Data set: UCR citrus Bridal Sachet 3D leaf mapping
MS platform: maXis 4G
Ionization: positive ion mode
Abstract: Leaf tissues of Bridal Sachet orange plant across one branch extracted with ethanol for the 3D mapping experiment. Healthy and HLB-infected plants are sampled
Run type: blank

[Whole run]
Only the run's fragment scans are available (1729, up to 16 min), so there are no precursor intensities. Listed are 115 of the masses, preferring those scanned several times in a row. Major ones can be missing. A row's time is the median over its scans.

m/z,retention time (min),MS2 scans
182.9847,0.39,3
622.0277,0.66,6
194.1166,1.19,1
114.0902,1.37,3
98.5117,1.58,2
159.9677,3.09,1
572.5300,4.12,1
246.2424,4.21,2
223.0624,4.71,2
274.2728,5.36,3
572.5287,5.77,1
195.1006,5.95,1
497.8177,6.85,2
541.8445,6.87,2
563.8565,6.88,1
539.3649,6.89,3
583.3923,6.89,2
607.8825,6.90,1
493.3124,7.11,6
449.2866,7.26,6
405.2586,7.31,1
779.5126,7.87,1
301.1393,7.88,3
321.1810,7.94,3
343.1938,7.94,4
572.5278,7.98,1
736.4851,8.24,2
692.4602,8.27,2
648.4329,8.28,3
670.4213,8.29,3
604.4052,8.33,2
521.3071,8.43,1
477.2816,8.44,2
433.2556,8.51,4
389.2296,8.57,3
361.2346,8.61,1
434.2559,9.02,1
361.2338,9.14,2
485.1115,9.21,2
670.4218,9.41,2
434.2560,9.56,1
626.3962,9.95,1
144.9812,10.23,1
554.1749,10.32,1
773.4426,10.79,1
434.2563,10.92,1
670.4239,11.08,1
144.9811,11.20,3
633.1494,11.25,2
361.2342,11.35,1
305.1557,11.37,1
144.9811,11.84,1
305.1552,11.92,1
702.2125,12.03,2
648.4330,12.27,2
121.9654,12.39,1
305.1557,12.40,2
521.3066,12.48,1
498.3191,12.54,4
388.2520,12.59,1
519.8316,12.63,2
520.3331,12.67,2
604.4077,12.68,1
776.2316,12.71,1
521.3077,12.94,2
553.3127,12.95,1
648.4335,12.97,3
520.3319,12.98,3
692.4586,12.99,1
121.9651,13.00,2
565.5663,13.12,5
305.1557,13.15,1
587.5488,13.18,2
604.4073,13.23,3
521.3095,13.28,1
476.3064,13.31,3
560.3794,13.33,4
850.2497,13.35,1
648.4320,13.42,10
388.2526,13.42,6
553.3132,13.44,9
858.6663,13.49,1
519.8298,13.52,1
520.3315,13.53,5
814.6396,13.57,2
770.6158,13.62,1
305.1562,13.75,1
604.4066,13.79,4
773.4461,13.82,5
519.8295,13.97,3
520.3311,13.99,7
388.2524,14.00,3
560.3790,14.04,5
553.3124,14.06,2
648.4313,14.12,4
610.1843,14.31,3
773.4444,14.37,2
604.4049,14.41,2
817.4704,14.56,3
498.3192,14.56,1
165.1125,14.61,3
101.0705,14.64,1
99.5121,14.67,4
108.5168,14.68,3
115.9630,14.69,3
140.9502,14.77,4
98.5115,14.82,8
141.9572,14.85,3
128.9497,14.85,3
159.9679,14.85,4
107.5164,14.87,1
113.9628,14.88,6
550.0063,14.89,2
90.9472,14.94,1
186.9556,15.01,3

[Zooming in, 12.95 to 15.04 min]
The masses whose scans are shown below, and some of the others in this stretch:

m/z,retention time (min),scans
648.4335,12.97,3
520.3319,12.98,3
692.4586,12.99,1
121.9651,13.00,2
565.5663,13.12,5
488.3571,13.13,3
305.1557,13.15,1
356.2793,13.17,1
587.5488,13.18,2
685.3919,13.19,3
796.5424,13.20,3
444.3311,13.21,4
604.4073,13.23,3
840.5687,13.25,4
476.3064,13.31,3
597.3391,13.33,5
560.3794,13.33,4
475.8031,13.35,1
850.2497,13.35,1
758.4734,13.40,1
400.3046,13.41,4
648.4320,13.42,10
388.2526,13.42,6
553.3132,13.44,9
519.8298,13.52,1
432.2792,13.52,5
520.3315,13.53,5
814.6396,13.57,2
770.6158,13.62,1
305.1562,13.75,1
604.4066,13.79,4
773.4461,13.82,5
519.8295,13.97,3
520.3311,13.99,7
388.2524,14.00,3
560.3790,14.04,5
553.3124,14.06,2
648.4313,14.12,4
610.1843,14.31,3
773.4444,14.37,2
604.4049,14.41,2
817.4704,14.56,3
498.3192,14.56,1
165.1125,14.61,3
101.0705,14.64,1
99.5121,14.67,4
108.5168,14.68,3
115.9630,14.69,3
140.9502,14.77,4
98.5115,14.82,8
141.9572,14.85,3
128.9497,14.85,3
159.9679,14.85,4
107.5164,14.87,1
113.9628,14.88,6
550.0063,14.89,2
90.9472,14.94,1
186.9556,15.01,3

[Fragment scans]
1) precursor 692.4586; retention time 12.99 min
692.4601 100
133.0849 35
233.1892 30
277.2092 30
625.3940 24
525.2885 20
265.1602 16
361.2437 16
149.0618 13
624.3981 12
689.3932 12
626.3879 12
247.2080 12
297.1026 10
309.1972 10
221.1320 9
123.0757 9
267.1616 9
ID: Best ion formula, uncertain: C36H67O12+. The selected precursor is its M+1 isotope peak.

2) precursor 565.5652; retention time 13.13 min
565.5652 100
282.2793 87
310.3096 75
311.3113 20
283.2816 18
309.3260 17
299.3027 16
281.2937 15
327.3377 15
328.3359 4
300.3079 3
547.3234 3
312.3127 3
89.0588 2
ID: [M+H]+ of C36H72N2O2; probably N-[2-(hexadecanoylamino)ethyl]octadecanamide, CCCCCCCCCCCCCCCCCC(=O)NCCNC(=O)CCCCCCCCCCCCCCC or a near isomer. Likely class: Fatty Acyls.
Annotated peaks: 281.2937 = C18H37N2+; 282.2793 = C18H36NO+; 299.3027 = C18H39N2O+; 309.3260 = C20H41N2+; 310.3096 = C20H40NO+; 327.3377 = C20H43N2O+; 565.5652 = C36H73N2O2+ precursor

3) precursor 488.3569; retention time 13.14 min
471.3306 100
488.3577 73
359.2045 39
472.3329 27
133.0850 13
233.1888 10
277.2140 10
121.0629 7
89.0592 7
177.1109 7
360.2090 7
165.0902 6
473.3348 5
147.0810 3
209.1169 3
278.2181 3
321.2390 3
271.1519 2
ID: [M+NH4]+ of C26H46O7, probably CC(C)(C)CC(C)(C)c1ccc(OCCOCCOCCOCCOCCOCCO)cc1. Likely class: Benzene and substituted derivatives.
Annotated peaks: 121.0629 = C8H9O+; 359.2045 = C18H31O7+ (*c1ccc(OCCOCCOCCOCCOCCOCCO)cc1); 471.3306 = C26H47O7+ loss of NH3; 488.3577 = C26H50NO7+ precursor
Ranked candidates for C26H46O7 [M+NH4]+: 77% CC(C)(C)CC(C)(C)c1ccc(OCCOCCOCCOCCOCCOCCO)cc1; 23% none of these

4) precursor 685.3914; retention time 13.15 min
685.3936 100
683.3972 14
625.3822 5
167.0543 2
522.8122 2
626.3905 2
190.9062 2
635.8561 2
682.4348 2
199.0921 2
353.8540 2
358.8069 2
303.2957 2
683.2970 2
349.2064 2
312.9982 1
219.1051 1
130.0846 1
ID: Composition C34H62KO11+; not identified further. This ion alone may not settle the call.

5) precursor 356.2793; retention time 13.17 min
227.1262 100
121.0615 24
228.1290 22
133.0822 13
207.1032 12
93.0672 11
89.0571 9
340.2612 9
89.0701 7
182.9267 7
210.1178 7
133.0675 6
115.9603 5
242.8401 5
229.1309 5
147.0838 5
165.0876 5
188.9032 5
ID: Tentatively CC(C)(C)CC(C)(C)c1ccc(OCCOCCOCCO)cc1 (C20H34O4, [M+NH4]+). This scan alone may not settle the call.
Annotated peaks: 227.1262 = C12H19O4+
Ranked candidates for C20H34O4 [M+NH4]+: 58% CC(C)(C)CC(C)(C)c1ccc(OCCOCCOCCO)cc1; 3% CCCCCC(C)(C)c1ccc(OCCOCCOCCO)cc1; 39% none of these

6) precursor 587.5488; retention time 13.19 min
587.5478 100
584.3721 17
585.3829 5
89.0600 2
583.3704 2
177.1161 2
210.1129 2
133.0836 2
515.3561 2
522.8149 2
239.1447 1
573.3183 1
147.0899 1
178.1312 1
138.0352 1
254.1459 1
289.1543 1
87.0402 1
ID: Appears at about the same time as scan 2, and together they fit one molecule, C36H72N2O2, as [M+H]+ there and [M+Na]+ here. The ion is then C36H72N2NaO2+.

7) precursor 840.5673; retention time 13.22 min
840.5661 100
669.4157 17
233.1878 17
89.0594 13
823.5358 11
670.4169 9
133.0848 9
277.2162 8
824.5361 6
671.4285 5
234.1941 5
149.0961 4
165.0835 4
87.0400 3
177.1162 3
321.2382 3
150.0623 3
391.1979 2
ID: Best ion formula, uncertain: C42H82NO15+.
Annotated peaks: 89.0594 = C4H9O2+; 133.0848 = C6H13O3+; 149.0961 = C10H13O+; 277.2162 = C18H29O2+; 321.2382 = C20H33O3+; 823.5358 = C42H79O15+ loss of NH3; 824.5361 = C41H78NO15+ loss of CH4; 840.5661 = C42H82NO15+ precursor
Ranked candidates for C42H78O15 [M+NH4]+: 10% Triton X-100.14, CC(C)(C)CC(C)(C)c1ccc(OCCOCCOCCOCCOCCOCCOCCOCCOCCOCCOCCOCCOCCOCCO)cc1; 7% CCCCCCCCc1ccc(OCCOCCOCCOCCOCCOCCOCCOCCOCCOCCOCCOCCOCCOCCO)cc1; 83% none of these

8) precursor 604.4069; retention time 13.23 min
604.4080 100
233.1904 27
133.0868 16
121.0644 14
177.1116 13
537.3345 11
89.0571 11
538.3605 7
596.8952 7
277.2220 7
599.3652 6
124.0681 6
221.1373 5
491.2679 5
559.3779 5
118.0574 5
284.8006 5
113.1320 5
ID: Best ion formula, uncertain: C28H62NO10S+. This spectrum alone may not be enough to confirm it.

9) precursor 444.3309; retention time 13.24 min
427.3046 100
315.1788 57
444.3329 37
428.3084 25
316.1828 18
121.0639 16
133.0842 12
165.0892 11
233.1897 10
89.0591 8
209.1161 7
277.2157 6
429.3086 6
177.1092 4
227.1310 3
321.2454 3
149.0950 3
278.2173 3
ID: [M+NH4]+ of C24H42O6, probably CC(C)(C)CC(C)(C)c1ccc(OCCOCCOCCOCCOCCO)cc1. Likely class: Benzene and substituted derivatives.
Annotated peaks: 121.0639 = C8H9O+; 209.1161 = C12H17O3+; 315.1788 = C16H27O6+ (*c1ccc(OCCOCCOCCOCCOCCO)cc1); 427.3046 = C24H43O6+ loss of NH3; 444.3329 = C24H46NO6+ precursor
Ranked candidates for C24H42O6 [M+NH4]+: 75% CC(C)(C)CC(C)(C)c1ccc(OCCOCCOCCOCCOCCO)cc1; 5% CCCCCC(C)(C)c1ccc(OCCOCCOCCOCCOCCO)cc1; 20% none of these

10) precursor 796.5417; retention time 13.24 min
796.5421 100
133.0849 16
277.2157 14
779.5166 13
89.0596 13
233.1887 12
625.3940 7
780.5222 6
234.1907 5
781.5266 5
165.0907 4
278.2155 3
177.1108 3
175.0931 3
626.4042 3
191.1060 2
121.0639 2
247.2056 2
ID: [M+NH4]+ of C40H74O14; a weak lead is Triton X-100.13, CC(C)(C)CC(C)(C)c1ccc(OCCOCCOCCOCCOCCOCCOCCOCCOCCOCCOCCOCCOCCO)cc1 or something close to it. This scan alone may not settle the call.
Annotated peaks: 89.0596 = C4H9O2+; 121.0639 = C8H9O+; 133.0849 = C6H13O3+; 191.1060 = C12H15O2+; 247.2056 = C17H27O+; 277.2157 = C18H29O2+; 626.4042 = C30H60NO12+; 779.5166 = C40H75O14+ loss of NH3; 796.5421 = C40H78NO14+ precursor
Ranked candidates for C40H74O14 [M+NH4]+: 30% Triton X-100.13, CC(C)(C)CC(C)(C)c1ccc(OCCOCCOCCOCCOCCOCCOCCOCCOCCOCCOCCOCCOCCO)cc1; 12% CCCCCCCCc1ccc(OCCOCCOCCOCCOCCOCCOCCOCCOCCOCCOCCOCCOCCO)cc1; 58% none of these

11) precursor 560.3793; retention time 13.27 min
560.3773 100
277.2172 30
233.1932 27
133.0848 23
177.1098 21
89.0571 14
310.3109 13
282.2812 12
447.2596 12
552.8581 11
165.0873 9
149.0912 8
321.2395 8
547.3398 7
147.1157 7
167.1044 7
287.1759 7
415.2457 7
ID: Best ion formula, uncertain: C29H54NO9+. This spectrum alone may not be enough to confirm it.

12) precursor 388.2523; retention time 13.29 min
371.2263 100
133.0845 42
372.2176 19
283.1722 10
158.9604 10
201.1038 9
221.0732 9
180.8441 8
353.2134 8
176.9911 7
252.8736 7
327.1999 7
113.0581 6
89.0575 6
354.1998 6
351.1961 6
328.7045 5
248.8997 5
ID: [M+NH4]+ of C16H34O9, probably Octaethylene glycol, OCCOCCOCCOCCOCCOCCOCCOCCO. This scan alone may not settle the call.
Annotated peaks: 113.0581 = C6H9O2+; 133.0845 = C6H13O3+ (*CCOCCOCCO); 283.1722 = C12H27O7+ (*OCCOCCOCCOCCOCCOCCO); 327.1999 = C14H31O8+ (*OCCOCCOCCOCCOCCOCCOCCO); 353.2134 = C16H33O8+ loss of H2O + NH3; 371.2263 = C16H35O9+ loss of NH3
Ranked candidates for C16H34O9 [M+NH4]+: 81% Octaethylene glycol, OCCOCCOCCOCCOCCOCCOCCOCCO; 19% none of these

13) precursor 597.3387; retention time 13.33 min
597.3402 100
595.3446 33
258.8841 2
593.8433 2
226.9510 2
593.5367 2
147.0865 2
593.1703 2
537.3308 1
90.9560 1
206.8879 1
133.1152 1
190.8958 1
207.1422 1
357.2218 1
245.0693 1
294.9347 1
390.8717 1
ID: Composition C30H54KO9+; not identified further. This ion alone may not settle the call.

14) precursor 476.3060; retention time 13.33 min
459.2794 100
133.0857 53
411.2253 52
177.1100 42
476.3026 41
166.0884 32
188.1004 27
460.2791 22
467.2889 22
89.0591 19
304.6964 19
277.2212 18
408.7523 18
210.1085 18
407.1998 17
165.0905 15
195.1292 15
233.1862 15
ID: [M+NH4]+ of C20H42O11, probably decaethylene glycol, OCCOCCOCCOCCOCCOCCOCCOCCOCCOCCO. Some main peaks are unassigned, so the spectrum may be mixed.

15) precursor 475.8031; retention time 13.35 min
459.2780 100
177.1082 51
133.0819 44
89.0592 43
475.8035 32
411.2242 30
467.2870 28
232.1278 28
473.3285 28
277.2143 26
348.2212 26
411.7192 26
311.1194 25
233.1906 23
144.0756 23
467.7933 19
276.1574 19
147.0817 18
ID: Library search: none. No formula scored well. By mass alone: 89.0592 C4H9O2+. Commonly read as 89.0592 (polyethylene glycol unit), though other structures fit.

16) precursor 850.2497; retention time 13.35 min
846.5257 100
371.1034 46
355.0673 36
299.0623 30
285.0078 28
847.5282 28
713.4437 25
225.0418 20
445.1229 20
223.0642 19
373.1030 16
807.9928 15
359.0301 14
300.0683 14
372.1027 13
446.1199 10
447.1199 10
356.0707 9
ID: Reads as siloxane background ion. This scan alone may not settle the call.

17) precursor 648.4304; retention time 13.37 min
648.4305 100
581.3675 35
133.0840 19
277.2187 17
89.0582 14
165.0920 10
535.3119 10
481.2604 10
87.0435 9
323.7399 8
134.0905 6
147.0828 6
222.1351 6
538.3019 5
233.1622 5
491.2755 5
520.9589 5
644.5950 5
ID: Best ion formula, uncertain: C33H62NO11+. This spectrum alone may not be enough to confirm it.
Annotated peaks: 87.0435 = C4H7O2+; 89.0582 = C4H9O2+; 133.0840 = C6H13O3+; 481.2604 = C22H41O11+; 535.3119 = C26H47O11+; 581.3675 = C32H53O9+; 648.4305 = C33H62NO11+ precursor

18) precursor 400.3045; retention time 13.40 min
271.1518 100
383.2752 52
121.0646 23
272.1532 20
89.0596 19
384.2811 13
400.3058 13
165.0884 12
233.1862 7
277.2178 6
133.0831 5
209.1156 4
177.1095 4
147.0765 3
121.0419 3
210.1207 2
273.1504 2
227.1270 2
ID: Tentatively Triton X-45(n=4), CC(C)(C)CC(C)(C)c1ccc(OCCOCCOCCOCCO)cc1 (C22H38O5, [M+NH4]+). Likely class: Benzene and substituted derivatives. This scan alone may not settle the call.
Annotated peaks: 121.0646 = C8H9O+; 209.1156 = C12H17O3+; 271.1518 = C14H23O5+; 383.2752 = C22H39O5+ loss of NH3; 400.3058 = C22H42NO5+ precursor
Ranked candidates for C22H38O5 [M+NH4]+: 52% Triton X-45(n=4), CC(C)(C)CC(C)(C)c1ccc(OCCOCCOCCOCCO)cc1; 48% none of these

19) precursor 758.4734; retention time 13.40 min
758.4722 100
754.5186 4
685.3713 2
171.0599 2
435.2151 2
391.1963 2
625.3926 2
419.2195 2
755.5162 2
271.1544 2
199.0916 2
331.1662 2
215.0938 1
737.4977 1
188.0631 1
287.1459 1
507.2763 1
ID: Composition C32H72NO18+; not identified further. This ion alone may not settle the call.

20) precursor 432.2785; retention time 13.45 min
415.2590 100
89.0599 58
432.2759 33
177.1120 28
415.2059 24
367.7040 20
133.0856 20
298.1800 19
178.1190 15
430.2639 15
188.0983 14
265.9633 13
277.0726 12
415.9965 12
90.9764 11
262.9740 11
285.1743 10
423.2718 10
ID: Composition C18H42NO10+; not identified further. This scan alone may not settle the call. Some main peaks are unassigned, so the spectrum may be mixed.

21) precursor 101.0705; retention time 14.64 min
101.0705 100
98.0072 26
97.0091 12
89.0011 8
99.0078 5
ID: Best ion formula, uncertain: C4H9N2O+. This scan alone may not settle the call.

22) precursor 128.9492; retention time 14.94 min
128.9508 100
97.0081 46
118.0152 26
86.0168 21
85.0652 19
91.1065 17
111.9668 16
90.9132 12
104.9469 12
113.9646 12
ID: Best ion formula, uncertain: C2H3Cl2O2+. This scan alone may not settle the call. Some main peaks are unassigned, so the spectrum may be mixed.

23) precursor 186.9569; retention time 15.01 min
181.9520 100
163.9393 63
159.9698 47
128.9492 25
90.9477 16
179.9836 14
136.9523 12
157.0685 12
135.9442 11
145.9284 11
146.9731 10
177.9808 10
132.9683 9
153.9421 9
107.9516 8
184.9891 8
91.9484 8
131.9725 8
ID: Reads as inorganic or metal-containing ion. This scan alone may not settle the call.

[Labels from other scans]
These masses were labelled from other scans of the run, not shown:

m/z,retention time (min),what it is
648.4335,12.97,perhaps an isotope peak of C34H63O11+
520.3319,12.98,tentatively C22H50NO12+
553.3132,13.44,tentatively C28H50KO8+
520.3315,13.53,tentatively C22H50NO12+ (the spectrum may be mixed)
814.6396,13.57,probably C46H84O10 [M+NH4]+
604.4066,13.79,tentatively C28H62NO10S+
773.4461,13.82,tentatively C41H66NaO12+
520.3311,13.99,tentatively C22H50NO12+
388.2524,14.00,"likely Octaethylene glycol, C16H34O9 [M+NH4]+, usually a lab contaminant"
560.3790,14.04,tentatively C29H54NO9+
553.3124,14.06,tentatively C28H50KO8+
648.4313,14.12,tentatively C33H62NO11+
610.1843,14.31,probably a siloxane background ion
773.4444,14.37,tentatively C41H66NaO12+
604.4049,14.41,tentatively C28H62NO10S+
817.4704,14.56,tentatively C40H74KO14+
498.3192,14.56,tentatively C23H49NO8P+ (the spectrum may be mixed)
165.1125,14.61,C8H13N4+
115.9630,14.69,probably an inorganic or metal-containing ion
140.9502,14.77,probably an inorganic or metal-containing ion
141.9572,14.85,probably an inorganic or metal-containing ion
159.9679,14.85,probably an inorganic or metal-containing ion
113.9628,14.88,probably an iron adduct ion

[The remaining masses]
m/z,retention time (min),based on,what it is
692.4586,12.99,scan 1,perhaps an isotope peak of C36H67O12+
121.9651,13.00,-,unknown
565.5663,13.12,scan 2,"likely N-[2-(hexadecanoylamino)ethyl]octadecanamide or an isomer, C36H72N2O2 [M+H]+, usually a lab contaminant"
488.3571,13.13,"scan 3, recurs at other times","likely CC(C)(C)CC(C)(C)c1ccc(OCCOCCOCCOCCOCCOCCO)cc1, C26H46O7 [M+NH4]+, usually a lab contaminant (perhaps background, or a peak's tail)"
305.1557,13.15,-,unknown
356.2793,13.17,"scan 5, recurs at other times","tentatively CC(C)(C)CC(C)(C)c1ccc(OCCOCCOCCO)cc1, C20H34O4 [M+NH4]+, usually a lab contaminant (perhaps background, or a peak's tail)"
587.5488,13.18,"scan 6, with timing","probably [M+Na]+ of the molecule that gives 565.5663 (likely N-[2-(hexadecanoylamino)ethyl]octadecanamide or an isomer), usually a lab contaminant"
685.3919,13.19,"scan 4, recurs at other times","probably C34H62KO11+ (perhaps background, or a peak's tail)"
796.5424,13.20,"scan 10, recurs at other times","tentatively Triton X-100.13 or an isomer, C40H74O14 [M+NH4]+, usually a lab contaminant (perhaps background, or a peak's tail)"
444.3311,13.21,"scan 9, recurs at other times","likely CC(C)(C)CC(C)(C)c1ccc(OCCOCCOCCOCCOCCO)cc1, C24H42O6 [M+NH4]+, usually a lab contaminant (perhaps background, or a peak's tail)"
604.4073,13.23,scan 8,tentatively C28H62NO10S+
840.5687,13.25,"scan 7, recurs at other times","tentatively C42H82NO15+ (perhaps background, or a peak's tail)"
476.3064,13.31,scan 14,"likely decaethylene glycol, C20H42O11 [M+NH4]+ (the spectrum may be mixed), usually a lab contaminant"
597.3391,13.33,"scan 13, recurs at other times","probably C30H54KO9+ (perhaps background, or a peak's tail)"
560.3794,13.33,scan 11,tentatively C29H54NO9+
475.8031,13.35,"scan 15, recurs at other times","unknown (perhaps background, or a peak's tail)"
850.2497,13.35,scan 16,probably a siloxane background ion
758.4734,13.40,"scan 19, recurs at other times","probably C32H72NO18+ (perhaps background, or a peak's tail)"
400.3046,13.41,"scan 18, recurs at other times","tentatively Triton X-45(n=4), C22H38O5 [M+NH4]+, usually a lab contaminant (perhaps background, or a peak's tail)"
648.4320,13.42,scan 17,tentatively C33H62NO11+
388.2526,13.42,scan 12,"likely Octaethylene glycol, C16H34O9 [M+NH4]+, usually a lab contaminant"
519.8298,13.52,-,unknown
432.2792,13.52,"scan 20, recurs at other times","probably C18H42NO10+ (the spectrum may be mixed) (perhaps background, or a peak's tail)"
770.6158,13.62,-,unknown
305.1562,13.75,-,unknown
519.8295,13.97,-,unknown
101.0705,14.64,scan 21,tentatively C4H9N2O+
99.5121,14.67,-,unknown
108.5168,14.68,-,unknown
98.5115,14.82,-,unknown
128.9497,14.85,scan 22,tentatively C2H3Cl2O2+ (the spectrum may be mixed)
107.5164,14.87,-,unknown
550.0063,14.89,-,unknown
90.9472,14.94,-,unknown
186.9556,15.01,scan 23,probably an inorganic or metal-containing ion

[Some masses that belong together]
- At 13.12 min, 2 masses probably come from one molecule, likely N-[2-(hexadecanoylamino)ethyl]octadecanamide or an isomer (C36H72N2O2), usually a lab contaminant: 565.5663 [M+H]+ and 587.5488 [M+Na]+.